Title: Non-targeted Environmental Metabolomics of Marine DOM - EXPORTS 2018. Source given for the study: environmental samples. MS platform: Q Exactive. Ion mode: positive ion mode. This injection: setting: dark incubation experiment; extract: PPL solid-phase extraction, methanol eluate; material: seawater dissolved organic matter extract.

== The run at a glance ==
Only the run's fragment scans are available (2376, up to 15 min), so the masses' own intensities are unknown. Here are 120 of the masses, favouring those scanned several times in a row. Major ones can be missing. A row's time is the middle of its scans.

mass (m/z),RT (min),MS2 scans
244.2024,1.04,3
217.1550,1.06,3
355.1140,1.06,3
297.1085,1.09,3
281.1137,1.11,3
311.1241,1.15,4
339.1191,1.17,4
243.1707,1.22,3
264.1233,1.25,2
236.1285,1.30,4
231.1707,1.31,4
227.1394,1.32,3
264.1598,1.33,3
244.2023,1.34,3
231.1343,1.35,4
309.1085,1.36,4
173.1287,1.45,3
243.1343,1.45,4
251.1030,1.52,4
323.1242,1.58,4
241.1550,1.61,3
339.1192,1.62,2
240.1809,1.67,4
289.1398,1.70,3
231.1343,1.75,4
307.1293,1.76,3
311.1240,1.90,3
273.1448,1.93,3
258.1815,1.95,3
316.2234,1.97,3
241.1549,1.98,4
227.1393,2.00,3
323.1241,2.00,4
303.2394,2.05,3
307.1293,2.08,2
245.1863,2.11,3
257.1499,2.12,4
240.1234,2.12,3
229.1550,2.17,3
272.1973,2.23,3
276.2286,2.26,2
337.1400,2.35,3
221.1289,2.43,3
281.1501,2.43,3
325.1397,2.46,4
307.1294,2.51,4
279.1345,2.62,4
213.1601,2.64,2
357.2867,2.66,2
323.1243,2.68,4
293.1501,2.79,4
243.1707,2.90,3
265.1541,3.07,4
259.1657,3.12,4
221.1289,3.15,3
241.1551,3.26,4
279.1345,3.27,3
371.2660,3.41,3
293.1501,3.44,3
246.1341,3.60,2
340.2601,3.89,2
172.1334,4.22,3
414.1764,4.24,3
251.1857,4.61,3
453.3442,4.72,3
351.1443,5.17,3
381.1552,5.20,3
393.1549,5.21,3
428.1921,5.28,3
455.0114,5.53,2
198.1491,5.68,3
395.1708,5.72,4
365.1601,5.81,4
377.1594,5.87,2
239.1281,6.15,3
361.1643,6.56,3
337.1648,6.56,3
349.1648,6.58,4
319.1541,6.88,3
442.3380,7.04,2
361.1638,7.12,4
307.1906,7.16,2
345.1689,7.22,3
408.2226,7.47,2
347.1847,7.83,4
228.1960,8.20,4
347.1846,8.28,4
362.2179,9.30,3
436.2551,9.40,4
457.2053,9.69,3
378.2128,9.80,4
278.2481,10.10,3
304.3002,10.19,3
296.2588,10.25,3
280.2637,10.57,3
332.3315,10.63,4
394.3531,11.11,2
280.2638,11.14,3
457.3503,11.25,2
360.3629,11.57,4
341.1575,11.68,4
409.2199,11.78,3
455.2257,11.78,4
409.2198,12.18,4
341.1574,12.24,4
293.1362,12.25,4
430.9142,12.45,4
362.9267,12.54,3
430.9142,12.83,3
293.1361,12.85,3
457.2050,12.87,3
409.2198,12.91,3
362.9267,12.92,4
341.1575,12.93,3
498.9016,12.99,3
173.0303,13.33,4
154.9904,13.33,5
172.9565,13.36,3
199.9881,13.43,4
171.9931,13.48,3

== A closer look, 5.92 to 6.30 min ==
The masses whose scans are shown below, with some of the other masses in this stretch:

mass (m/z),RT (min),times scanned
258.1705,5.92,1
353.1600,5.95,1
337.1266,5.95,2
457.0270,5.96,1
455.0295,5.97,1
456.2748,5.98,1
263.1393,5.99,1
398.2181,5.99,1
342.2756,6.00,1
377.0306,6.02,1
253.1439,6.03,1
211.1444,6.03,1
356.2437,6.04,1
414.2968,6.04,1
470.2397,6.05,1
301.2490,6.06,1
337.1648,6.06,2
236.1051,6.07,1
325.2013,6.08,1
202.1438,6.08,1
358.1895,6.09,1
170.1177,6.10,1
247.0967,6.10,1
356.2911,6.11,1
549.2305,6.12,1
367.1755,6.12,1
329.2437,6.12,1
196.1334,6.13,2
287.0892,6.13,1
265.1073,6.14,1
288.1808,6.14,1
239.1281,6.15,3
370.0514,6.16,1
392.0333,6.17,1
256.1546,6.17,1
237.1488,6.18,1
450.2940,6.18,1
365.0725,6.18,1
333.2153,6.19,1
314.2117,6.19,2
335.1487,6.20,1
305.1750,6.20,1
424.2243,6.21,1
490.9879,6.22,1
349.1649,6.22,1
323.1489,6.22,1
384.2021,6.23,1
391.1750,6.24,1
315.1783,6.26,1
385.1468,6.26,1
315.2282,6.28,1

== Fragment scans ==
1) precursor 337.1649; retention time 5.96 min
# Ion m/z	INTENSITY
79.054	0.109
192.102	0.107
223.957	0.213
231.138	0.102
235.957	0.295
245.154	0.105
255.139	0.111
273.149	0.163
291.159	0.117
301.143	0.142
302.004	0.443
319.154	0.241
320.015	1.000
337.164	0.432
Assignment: Likely formula C18H24O6 ([M+H]+, ion C18H25O6+). Some main peaks are unassigned, so the spectrum may be mixed.

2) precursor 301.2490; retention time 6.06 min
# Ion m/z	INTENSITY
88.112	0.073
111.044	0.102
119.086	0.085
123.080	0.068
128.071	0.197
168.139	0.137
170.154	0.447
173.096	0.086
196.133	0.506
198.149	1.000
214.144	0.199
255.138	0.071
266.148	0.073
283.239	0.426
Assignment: Likely formula C16H32N2O3 ([M+H]+, ion C16H33N2O3+).
Assigned peaks:
- 88.112: C5H14N+
- 111.044: C6H7O2+
- 119.086: C9H11+
- 128.071: C6H10NO2+
- 168.139: C10H18NO+
- 170.154: C10H20NO+
- 198.149: C11H20NO2+
- 214.144: C11H20NO3+ (C5H13N lost)
- 283.239: C16H31N2O2+ (H2O lost)

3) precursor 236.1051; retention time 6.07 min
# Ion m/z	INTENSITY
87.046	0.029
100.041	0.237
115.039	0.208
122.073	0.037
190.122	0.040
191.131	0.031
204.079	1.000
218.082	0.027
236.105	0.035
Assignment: Likely formula C10H18ClNO3 ([M+H]+, ion C10H19ClNO3+). Class: Fatty Acyls.
Chance of each structure for C10H18ClNO3 [M+H]+:
- COC(=O)CCC(=O)NCCCCCCl (in silico) 23%
- not listed 77%
Assigned peaks:
- 115.039: C5H7O3+
- 204.079: C9H15ClNO2+ (CH4O lost)
- 236.105: C10H19ClNO3+ (precursor)

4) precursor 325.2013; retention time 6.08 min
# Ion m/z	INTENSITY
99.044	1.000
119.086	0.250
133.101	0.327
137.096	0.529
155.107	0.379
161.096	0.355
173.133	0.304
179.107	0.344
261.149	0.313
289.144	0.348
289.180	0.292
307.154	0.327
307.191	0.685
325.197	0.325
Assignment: Ion formula C18H29O5+; adduct and structure open.
Assigned peaks:
- 99.044: C5H7O2+
- 119.086: C9H11+
- 133.101: C10H13+
- 137.096: C9H13O+
- 155.107: C9H15O2+
- 161.096: C11H13O+
- 173.133: C13H17+
- 179.107: C11H15O2+
- 261.149: C16H21O3+
- 289.180: C18H25O3+ (2 H2O lost)
- 307.191: C18H27O4+ (H2O lost)

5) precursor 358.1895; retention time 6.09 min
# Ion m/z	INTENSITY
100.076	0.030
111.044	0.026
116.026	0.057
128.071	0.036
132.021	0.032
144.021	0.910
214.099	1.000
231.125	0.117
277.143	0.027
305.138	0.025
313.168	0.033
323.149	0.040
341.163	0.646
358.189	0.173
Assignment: Candidate ion formulas, none certain: C16H29N3O4P+, score 0.30; C17H29ClN3O3+, score 0.22. Neutral losses: NH3 to 341.163.

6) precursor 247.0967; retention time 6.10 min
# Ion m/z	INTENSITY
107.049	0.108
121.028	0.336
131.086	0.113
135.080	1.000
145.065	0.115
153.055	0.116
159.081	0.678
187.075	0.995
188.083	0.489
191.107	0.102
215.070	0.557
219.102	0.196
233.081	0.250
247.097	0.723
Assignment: Ion formula C14H15O4+; adduct and structure open. Possibly formed in the source.
Assigned peaks:
- 107.049: C7H7O+
- 121.028: C7H5O2+
- 131.086: C10H11+
- 135.080: C9H11O+
- 145.065: C10H9O+
- 153.055: C8H9O3+ (C6H6O lost)
- 159.081: C11H11O+ (C3H4O3 lost)
- 187.075: C12H11O2+ (C2H4O2 lost)
- 188.083: C12H12O2+•
- 191.107: C12H15O2+ (C2O2 lost)
- 215.070: C13H11O3+ (CH4O lost)
- 219.102: C13H15O3+ (CO lost)
- 233.081: C13H13O4+ (CH2 lost)
- 247.097: C14H15O4+ (precursor)

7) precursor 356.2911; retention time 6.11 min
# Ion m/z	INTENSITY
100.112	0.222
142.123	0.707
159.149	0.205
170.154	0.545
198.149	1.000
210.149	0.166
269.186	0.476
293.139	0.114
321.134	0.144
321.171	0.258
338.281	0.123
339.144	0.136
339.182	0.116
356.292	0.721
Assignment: Likely formula C19H37N3O3 ([M+H]+, ion C19H38N3O3+).
Assigned peaks:
- 100.112: C6H14N+
- 142.123: C8H16NO+
- 159.149: C8H19N2O+
- 170.154: C10H20NO+
- 198.149: C11H20NO2+
- 210.149: C12H20NO2+
- 269.186: C14H25N2O3+ (C5H13N lost)
- 338.281: C19H36N3O2+ (H2O lost)
- 356.292: C19H38N3O3+ (precursor)

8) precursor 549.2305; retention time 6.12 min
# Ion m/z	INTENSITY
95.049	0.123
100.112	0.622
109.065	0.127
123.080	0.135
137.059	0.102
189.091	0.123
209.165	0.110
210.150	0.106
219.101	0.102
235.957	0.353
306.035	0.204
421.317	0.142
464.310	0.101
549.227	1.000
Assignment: Fragments with one fitting formula: 109.065 C7H9O+, 100.112 C6H14N+, 95.049 C6H7O+.

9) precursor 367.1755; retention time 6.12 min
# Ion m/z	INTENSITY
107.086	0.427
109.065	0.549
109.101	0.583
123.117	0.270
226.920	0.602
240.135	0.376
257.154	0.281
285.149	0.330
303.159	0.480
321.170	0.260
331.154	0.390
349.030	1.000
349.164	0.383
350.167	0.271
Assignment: Likely formula C19H26O7 ([M+H]+, ion C19H27O7+).
Assigned peaks:
- 107.086: C8H11+
- 109.065: C7H9O+
- 109.101: C8H13+
- 123.117: C9H15+
- 240.135: C13H20O4+•
- 257.154: C17H21O2+
- 285.149: C18H21O3+
- 303.159: C18H23O4+ (CH2O2 + H2O lost)
- 321.170: C18H25O5+ (CH2O2 lost)
- 331.154: C19H23O5+ (2 H2O lost)
- 349.164: C19H25O6+ (H2O lost)

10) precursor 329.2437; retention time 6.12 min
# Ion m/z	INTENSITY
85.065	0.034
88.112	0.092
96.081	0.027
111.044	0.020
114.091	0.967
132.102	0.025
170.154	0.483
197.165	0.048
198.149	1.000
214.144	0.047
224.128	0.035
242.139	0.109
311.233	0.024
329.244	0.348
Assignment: Likely formula C17H32N2O4 ([M+H]+, ion C17H33N2O4+). Class: Fatty Acyls.
Chance of each structure for C17H32N2O4 [M+H]+:
- CCCCCNC(=O)CCCCC(=O)NCCCCCC(=O)O (in silico) 21%
- not listed 79%
Assigned peaks:
- 88.112: C5H14N+
- 114.091: C6H12NO+
- 170.154: C10H20NO+
- 197.165: C11H21N2O+
- 198.149: C11H20NO2+
- 214.144: C11H20NO3+
- 242.139: C12H20NO4+ (C5H13N lost)
- 329.244: C17H33N2O4+ (precursor)

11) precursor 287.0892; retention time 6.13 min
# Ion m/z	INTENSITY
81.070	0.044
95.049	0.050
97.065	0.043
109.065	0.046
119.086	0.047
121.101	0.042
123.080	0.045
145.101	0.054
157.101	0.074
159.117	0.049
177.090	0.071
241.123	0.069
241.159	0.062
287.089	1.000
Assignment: Ion formula probably C14H16NaO5+.
Assigned peaks:
- 81.070: C6H9+
- 95.049: C6H7O+
- 97.065: C6H9O+
- 109.065: C7H9O+
- 119.086: C9H11+
- 121.101: C9H13+
- 145.101: C11H13+
- 157.101: C12H13+
- 159.117: C12H15+
- 287.089: C14H16NaO5+ (precursor)

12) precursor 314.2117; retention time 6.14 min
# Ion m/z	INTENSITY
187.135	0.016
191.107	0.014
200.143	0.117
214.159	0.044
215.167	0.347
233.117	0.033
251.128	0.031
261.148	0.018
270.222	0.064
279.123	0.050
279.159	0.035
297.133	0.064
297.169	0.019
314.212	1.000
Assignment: Likely formula C20H27NO2 ([M+H]+, ion C20H28NO2+).
Assigned peaks:
- 200.143: C14H18N+
- 214.159: C15H20N+
- 215.167: C15H21N+•
- 270.222: C19H28N+ (CO2 lost)
- 314.212: C20H28NO2+ (precursor)

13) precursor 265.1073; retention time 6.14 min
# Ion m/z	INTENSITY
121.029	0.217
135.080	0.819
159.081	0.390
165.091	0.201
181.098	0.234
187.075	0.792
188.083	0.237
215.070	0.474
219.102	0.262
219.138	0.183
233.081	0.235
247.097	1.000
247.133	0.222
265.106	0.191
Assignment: Ion formula C14H17O5+; adduct and structure open.
Assigned peaks:
- 121.029: C7H5O2+
- 135.080: C9H11O+
- 159.081: C11H11O+
- 165.091: C10H13O2+
- 187.075: C12H11O2+ (C2H6O3 lost)
- 188.083: C12H12O2+•
- 215.070: C13H11O3+
- 219.102: C13H15O3+ (CH2O2 lost)
- 233.081: C13H13O4+ (CH4O lost)
- 247.097: C14H15O4+ (H2O lost)
- 265.106: C14H17O5+ (precursor)

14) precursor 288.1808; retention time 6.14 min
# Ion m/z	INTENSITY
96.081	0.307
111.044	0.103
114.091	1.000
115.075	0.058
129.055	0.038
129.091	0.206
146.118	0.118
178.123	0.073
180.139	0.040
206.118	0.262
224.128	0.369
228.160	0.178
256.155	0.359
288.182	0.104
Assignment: Ion formula C14H26NO5+; adduct and structure open. Class: Fatty Acyls.
Assigned peaks:
- 96.081: C6H10N+
- 111.044: C6H7O2+
- 114.091: C6H12NO+
- 115.075: C6H11O2+
- 129.091: C7H13O2+
- 146.118: C7H16NO2+
- 178.123: C11H16NO+
- 180.139: C11H18NO+
- 206.118: C12H16NO2+
- 224.128: C12H18NO3+
- 228.160: C12H22NO3+ (C2H4O2 lost)
- 256.155: C13H22NO4+ (CH4O lost)
- 288.182: C14H26NO5+ (precursor)

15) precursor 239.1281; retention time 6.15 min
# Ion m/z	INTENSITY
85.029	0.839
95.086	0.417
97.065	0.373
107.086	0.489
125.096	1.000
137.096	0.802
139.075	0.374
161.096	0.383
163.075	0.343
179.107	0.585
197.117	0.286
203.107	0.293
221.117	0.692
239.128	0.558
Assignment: Ion formula C13H19O4+; adduct and structure open.
Assigned peaks:
- 85.029: C4H5O2+
- 95.086: C7H11+
- 97.065: C6H9O+
- 107.086: C8H11+
- 125.096: C8H13O+
- 137.096: C9H13O+
- 139.075: C8H11O2+
- 161.096: C11H13O+ (C2H6O3 lost)
- 163.075: C10H11O2+ (C3H8O2 lost)
- 179.107: C11H15O2+ (C2H4O2 lost)
- 197.117: C11H17O3+ (C2H2O lost)
- 203.107: C13H15O2+ (2 H2O lost)
- 221.117: C13H17O3+ (H2O lost)
- 239.128: C13H19O4+ (precursor)

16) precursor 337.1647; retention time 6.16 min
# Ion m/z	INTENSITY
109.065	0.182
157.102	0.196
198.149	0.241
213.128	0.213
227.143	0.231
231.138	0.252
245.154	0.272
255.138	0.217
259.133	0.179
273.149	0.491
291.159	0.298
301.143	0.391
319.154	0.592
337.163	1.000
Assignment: Likely formula C18H24O6 ([M+H]+, ion C18H25O6+).
Assigned peaks:
- 109.065: C7H9O+
- 157.102: C12H13+
- 213.128: C15H17O+
- 227.143: C16H19O+
- 231.138: C15H19O2+
- 245.154: C16H21O2+ (C2H4O4 lost)
- 255.138: C17H19O2+
- 259.133: C16H19O3+ (C2H6O3 lost)
- 273.149: C17H21O3+ (CH2O2 + H2O lost)
- 291.159: C17H23O4+ (CH2O2 lost)
- 301.143: C18H21O4+ (2 H2O lost)
- 319.154: C18H23O5+ (H2O lost)
- 337.163: C18H25O6+ (precursor)

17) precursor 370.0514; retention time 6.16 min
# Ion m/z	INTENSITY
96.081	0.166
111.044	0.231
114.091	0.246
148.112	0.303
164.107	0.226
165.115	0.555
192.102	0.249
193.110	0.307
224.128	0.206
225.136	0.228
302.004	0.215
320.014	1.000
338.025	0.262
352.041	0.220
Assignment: Candidate ion formulas, none certain: C16H17ClNO5S+, score 0.11. Neutral losses: H2O to 352.041, CH4O to 338.025. Fragments with one fitting formula: 164.107 C10H14NO+, 148.112 C10H14N+, 114.091 C6H12NO+, 111.044 C6H7O2+, 96.081 C6H10N+.

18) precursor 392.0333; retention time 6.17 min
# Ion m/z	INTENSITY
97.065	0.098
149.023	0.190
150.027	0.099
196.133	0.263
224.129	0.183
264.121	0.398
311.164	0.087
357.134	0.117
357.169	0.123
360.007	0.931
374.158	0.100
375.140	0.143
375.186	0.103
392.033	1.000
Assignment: Neutral losses: CH4O to 360.007. Fragments with one fitting formula: 149.023 C8H5O3+, 97.065 C6H9O+. Commonly read as 149.023 (phthalate), though other structures fit.

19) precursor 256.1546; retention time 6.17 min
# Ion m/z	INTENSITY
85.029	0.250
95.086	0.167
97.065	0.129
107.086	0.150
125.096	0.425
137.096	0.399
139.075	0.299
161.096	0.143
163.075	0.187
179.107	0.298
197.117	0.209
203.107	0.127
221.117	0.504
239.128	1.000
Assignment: Ion formula C13H22NO4+; adduct and structure open.
Assigned peaks:
- 85.029: C4H5O2+
- 95.086: C7H11+
- 97.065: C6H9O+
- 107.086: C8H11+
- 125.096: C8H13O+
- 137.096: C9H13O+
- 139.075: C8H11O2+
- 161.096: C11H13O+
- 163.075: C10H11O2+
- 179.107: C11H15O2+ (C2H7NO2 lost)
- 197.117: C11H17O3+ (C2H5NO lost)
- 203.107: C13H15O2+ (2 H2O + NH3 lost)
- 221.117: C13H17O3+ (H2O + NH3 lost)
- 239.128: C13H19O4+ (NH3 lost)

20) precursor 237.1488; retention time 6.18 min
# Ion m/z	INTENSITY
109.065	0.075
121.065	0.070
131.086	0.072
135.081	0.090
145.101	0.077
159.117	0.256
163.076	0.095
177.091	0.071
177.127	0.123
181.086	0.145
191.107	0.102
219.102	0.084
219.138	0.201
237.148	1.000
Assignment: Likely formula C14H20O3 ([M+H]+, ion C14H21O3+).
Assigned peaks:
- 109.065: C7H9O+
- 121.065: C8H9O+
- 131.086: C10H11+
- 135.081: C9H11O+
- 145.101: C11H13+ (C3H8O3 lost)
- 159.117: C12H15+ (C2H6O3 lost)
- 163.076: C10H11O2+ (C4H10O lost)
- 177.091: C11H13O2+ (C3H8O lost)
- 177.127: C12H17O+ (C2H4O2 lost)
- 181.086: C10H13O3+ (C4H8 lost)
- 191.107: C12H15O2+ (C2H6O lost)
- 219.138: C14H19O2+ (H2O lost)
- 237.148: C14H21O3+ (precursor)

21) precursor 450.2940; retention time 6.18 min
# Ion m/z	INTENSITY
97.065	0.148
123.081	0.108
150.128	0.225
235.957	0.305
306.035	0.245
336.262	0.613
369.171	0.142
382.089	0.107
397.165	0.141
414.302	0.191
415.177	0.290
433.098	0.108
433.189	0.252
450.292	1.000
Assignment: Fragments with one fitting formula: 150.128 C10H16N+, 97.065 C6H9O+.

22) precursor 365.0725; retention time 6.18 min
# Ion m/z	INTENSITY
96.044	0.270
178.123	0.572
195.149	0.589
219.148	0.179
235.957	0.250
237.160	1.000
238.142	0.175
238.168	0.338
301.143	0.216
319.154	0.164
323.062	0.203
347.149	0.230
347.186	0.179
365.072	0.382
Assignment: Neutral losses: C2H2O to 323.062. Fragments with one fitting formula: 96.044 C5H6NO+.

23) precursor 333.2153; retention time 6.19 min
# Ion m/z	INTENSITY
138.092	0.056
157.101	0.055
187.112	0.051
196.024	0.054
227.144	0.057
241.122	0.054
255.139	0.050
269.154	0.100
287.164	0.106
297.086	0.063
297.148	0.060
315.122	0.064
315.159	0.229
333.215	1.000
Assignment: Ion formula probably C17H30N2NaO3+. Another ion of the same compound would help confirm this.

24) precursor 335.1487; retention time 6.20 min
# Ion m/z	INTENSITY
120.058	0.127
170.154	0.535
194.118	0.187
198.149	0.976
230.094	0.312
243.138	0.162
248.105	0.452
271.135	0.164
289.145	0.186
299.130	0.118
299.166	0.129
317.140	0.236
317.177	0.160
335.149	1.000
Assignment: Ion formula probably C18H23O6+.

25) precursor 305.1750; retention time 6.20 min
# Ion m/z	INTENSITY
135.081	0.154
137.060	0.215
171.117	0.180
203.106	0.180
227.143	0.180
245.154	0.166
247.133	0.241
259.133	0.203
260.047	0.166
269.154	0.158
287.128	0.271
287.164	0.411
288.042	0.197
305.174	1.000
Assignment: Ion formula C18H25O4+; adduct and structure open.
Assigned peaks:
- 135.081: C9H11O+
- 137.060: C8H9O2+
- 171.117: C13H15+
- 227.143: C16H19O+ (C2H6O3 lost)
- 245.154: C16H21O2+ (C2H4O2 lost)
- 247.133: C15H19O3+ (C3H6O lost)
- 259.133: C16H19O3+ (C2H6O lost)
- 269.154: C18H21O2+ (2 H2O lost)
- 287.164: C18H23O3+ (H2O lost)
- 305.174: C18H25O4+ (precursor)

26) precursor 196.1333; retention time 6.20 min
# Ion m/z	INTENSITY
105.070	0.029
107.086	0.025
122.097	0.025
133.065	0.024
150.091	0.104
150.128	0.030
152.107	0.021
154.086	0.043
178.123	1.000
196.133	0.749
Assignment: Ion formula C11H18NO2+; adduct and structure open.
Assigned peaks:
- 150.091: C9H12NO+ (C2H6O lost)
- 154.086: C8H12NO2+ (C3H6 lost)
- 178.123: C11H16NO+ (H2O lost)
- 196.133: C11H18NO2+ (precursor)

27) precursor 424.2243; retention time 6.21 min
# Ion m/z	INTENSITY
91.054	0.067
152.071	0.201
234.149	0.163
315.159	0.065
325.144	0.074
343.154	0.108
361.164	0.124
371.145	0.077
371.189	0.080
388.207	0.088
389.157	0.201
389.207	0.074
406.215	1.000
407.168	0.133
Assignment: Fragments with one fitting formula: 152.071 C8H10NO2+, 91.054 C7H7+.

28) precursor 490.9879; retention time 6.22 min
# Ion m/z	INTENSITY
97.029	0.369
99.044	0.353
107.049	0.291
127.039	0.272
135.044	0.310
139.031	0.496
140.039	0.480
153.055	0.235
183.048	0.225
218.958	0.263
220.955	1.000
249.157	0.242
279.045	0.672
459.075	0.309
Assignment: Fragments with one fitting formula: 127.039 C6H7O3+, 107.049 C7H7O+, 99.044 C5H7O2+, 97.029 C5H5O2+.

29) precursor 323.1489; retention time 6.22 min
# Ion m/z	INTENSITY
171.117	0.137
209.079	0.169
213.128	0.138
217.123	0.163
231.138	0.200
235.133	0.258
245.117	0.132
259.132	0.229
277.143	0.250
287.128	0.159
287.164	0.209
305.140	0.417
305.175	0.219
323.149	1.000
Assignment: Likely formula C17H22O6 ([M+H]+, ion C17H23O6+).
Assigned peaks:
- 171.117: C13H15+
- 213.128: C15H17O+
- 217.123: C14H17O2+
- 231.138: C15H19O2+ (C2H4O4 lost)
- 235.133: C14H19O3+ (C3H4O3 lost)
- 245.117: C15H17O3+ (C2H6O3 lost)
- 259.132: C16H19O3+ (CH2O2 + H2O lost)
- 277.143: C16H21O4+ (CH2O2 lost)
- 287.128: C17H19O4+ (2 H2O lost)
- 323.149: C17H23O6+ (precursor)

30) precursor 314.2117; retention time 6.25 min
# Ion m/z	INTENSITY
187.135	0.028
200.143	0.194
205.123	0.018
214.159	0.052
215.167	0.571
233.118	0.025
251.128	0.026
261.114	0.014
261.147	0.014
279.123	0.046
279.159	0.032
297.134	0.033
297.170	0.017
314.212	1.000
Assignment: Likely formula C20H27NO2 ([M+H]+, ion C20H28NO2+).
Assigned peaks:
- 200.143: C14H18N+
- 214.159: C15H20N+
- 215.167: C15H21N+•
- 314.212: C20H28NO2+ (precursor)

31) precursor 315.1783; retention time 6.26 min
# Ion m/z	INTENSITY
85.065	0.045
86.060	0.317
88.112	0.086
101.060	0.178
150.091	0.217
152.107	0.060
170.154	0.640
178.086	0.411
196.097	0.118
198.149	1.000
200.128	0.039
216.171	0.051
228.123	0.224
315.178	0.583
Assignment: Ion formula C14H28NaO6+; adduct and structure open. Another ion of the same compound would help confirm this. Some main peaks are unassigned, so the spectrum may be mixed.

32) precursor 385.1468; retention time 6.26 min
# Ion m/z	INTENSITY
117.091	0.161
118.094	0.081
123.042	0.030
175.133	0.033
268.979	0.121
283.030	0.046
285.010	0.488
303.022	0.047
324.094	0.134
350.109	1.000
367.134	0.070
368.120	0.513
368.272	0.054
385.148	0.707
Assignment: Ion formula C16H26NaO9+; adduct and structure open. A better scan would help confirm this.

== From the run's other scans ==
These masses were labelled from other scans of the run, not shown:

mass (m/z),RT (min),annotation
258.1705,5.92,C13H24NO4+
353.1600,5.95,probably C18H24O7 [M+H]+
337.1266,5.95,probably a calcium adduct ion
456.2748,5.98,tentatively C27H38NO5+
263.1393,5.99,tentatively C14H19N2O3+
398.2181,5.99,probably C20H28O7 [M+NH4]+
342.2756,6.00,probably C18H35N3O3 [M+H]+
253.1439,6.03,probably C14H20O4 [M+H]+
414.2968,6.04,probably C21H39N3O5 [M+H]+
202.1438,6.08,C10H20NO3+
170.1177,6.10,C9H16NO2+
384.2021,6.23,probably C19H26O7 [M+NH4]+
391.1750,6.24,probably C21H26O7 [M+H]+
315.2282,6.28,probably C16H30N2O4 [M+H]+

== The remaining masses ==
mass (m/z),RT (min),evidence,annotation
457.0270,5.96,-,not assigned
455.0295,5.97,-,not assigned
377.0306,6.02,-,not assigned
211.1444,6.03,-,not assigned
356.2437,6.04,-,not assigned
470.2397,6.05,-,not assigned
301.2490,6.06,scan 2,probably C16H32N2O3 [M+H]+
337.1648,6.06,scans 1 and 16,probably C18H24O6 [M+H]+ (the spectrum may be mixed)
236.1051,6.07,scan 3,probably C10H18ClNO3 [M+H]+
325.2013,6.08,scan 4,C18H29O5+
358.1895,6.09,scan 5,not assigned
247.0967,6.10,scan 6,C14H15O4+
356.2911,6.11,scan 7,probably C19H37N3O3 [M+H]+
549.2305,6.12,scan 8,not assigned
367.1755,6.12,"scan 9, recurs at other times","probably C19H26O7 [M+H]+ (perhaps background, or a peak's tail)"
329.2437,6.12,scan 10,probably C17H32N2O4 [M+H]+
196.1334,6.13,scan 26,C11H18NO2+
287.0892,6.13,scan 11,tentatively C14H16NaO5+
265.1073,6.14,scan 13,C14H17O5+
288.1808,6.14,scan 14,C14H26NO5+
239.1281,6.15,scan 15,C13H19O4+
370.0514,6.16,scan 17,not assigned
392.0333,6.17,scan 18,not assigned
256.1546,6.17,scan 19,C13H22NO4+
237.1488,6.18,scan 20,probably C14H20O3 [M+H]+
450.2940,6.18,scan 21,not assigned
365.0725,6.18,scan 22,not assigned
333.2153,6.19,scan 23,tentatively C17H30N2NaO3+
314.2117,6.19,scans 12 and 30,probably C20H27NO2 [M+H]+
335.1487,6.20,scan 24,tentatively C18H23O6+
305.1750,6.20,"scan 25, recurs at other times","C18H25O4+ (perhaps background, or a peak's tail)"
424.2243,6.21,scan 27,not assigned
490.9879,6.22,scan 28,not assigned
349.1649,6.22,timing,probably [M+H-H2O]+ of the molecule that gives 384.2021 (C19H26O7)
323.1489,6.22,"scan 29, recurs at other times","probably C17H22O6 [M+H]+ (perhaps background, or a peak's tail)"
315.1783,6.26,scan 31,probably C14H28NaO6+ (the spectrum may be mixed)
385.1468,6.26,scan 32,probably C16H26NaO9+

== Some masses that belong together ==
- At 6.23 min, 2 masses probably come from one molecule, C19H26O7: 384.2021 [M+NH4]+ and 349.1649 [M+H-H2O]+.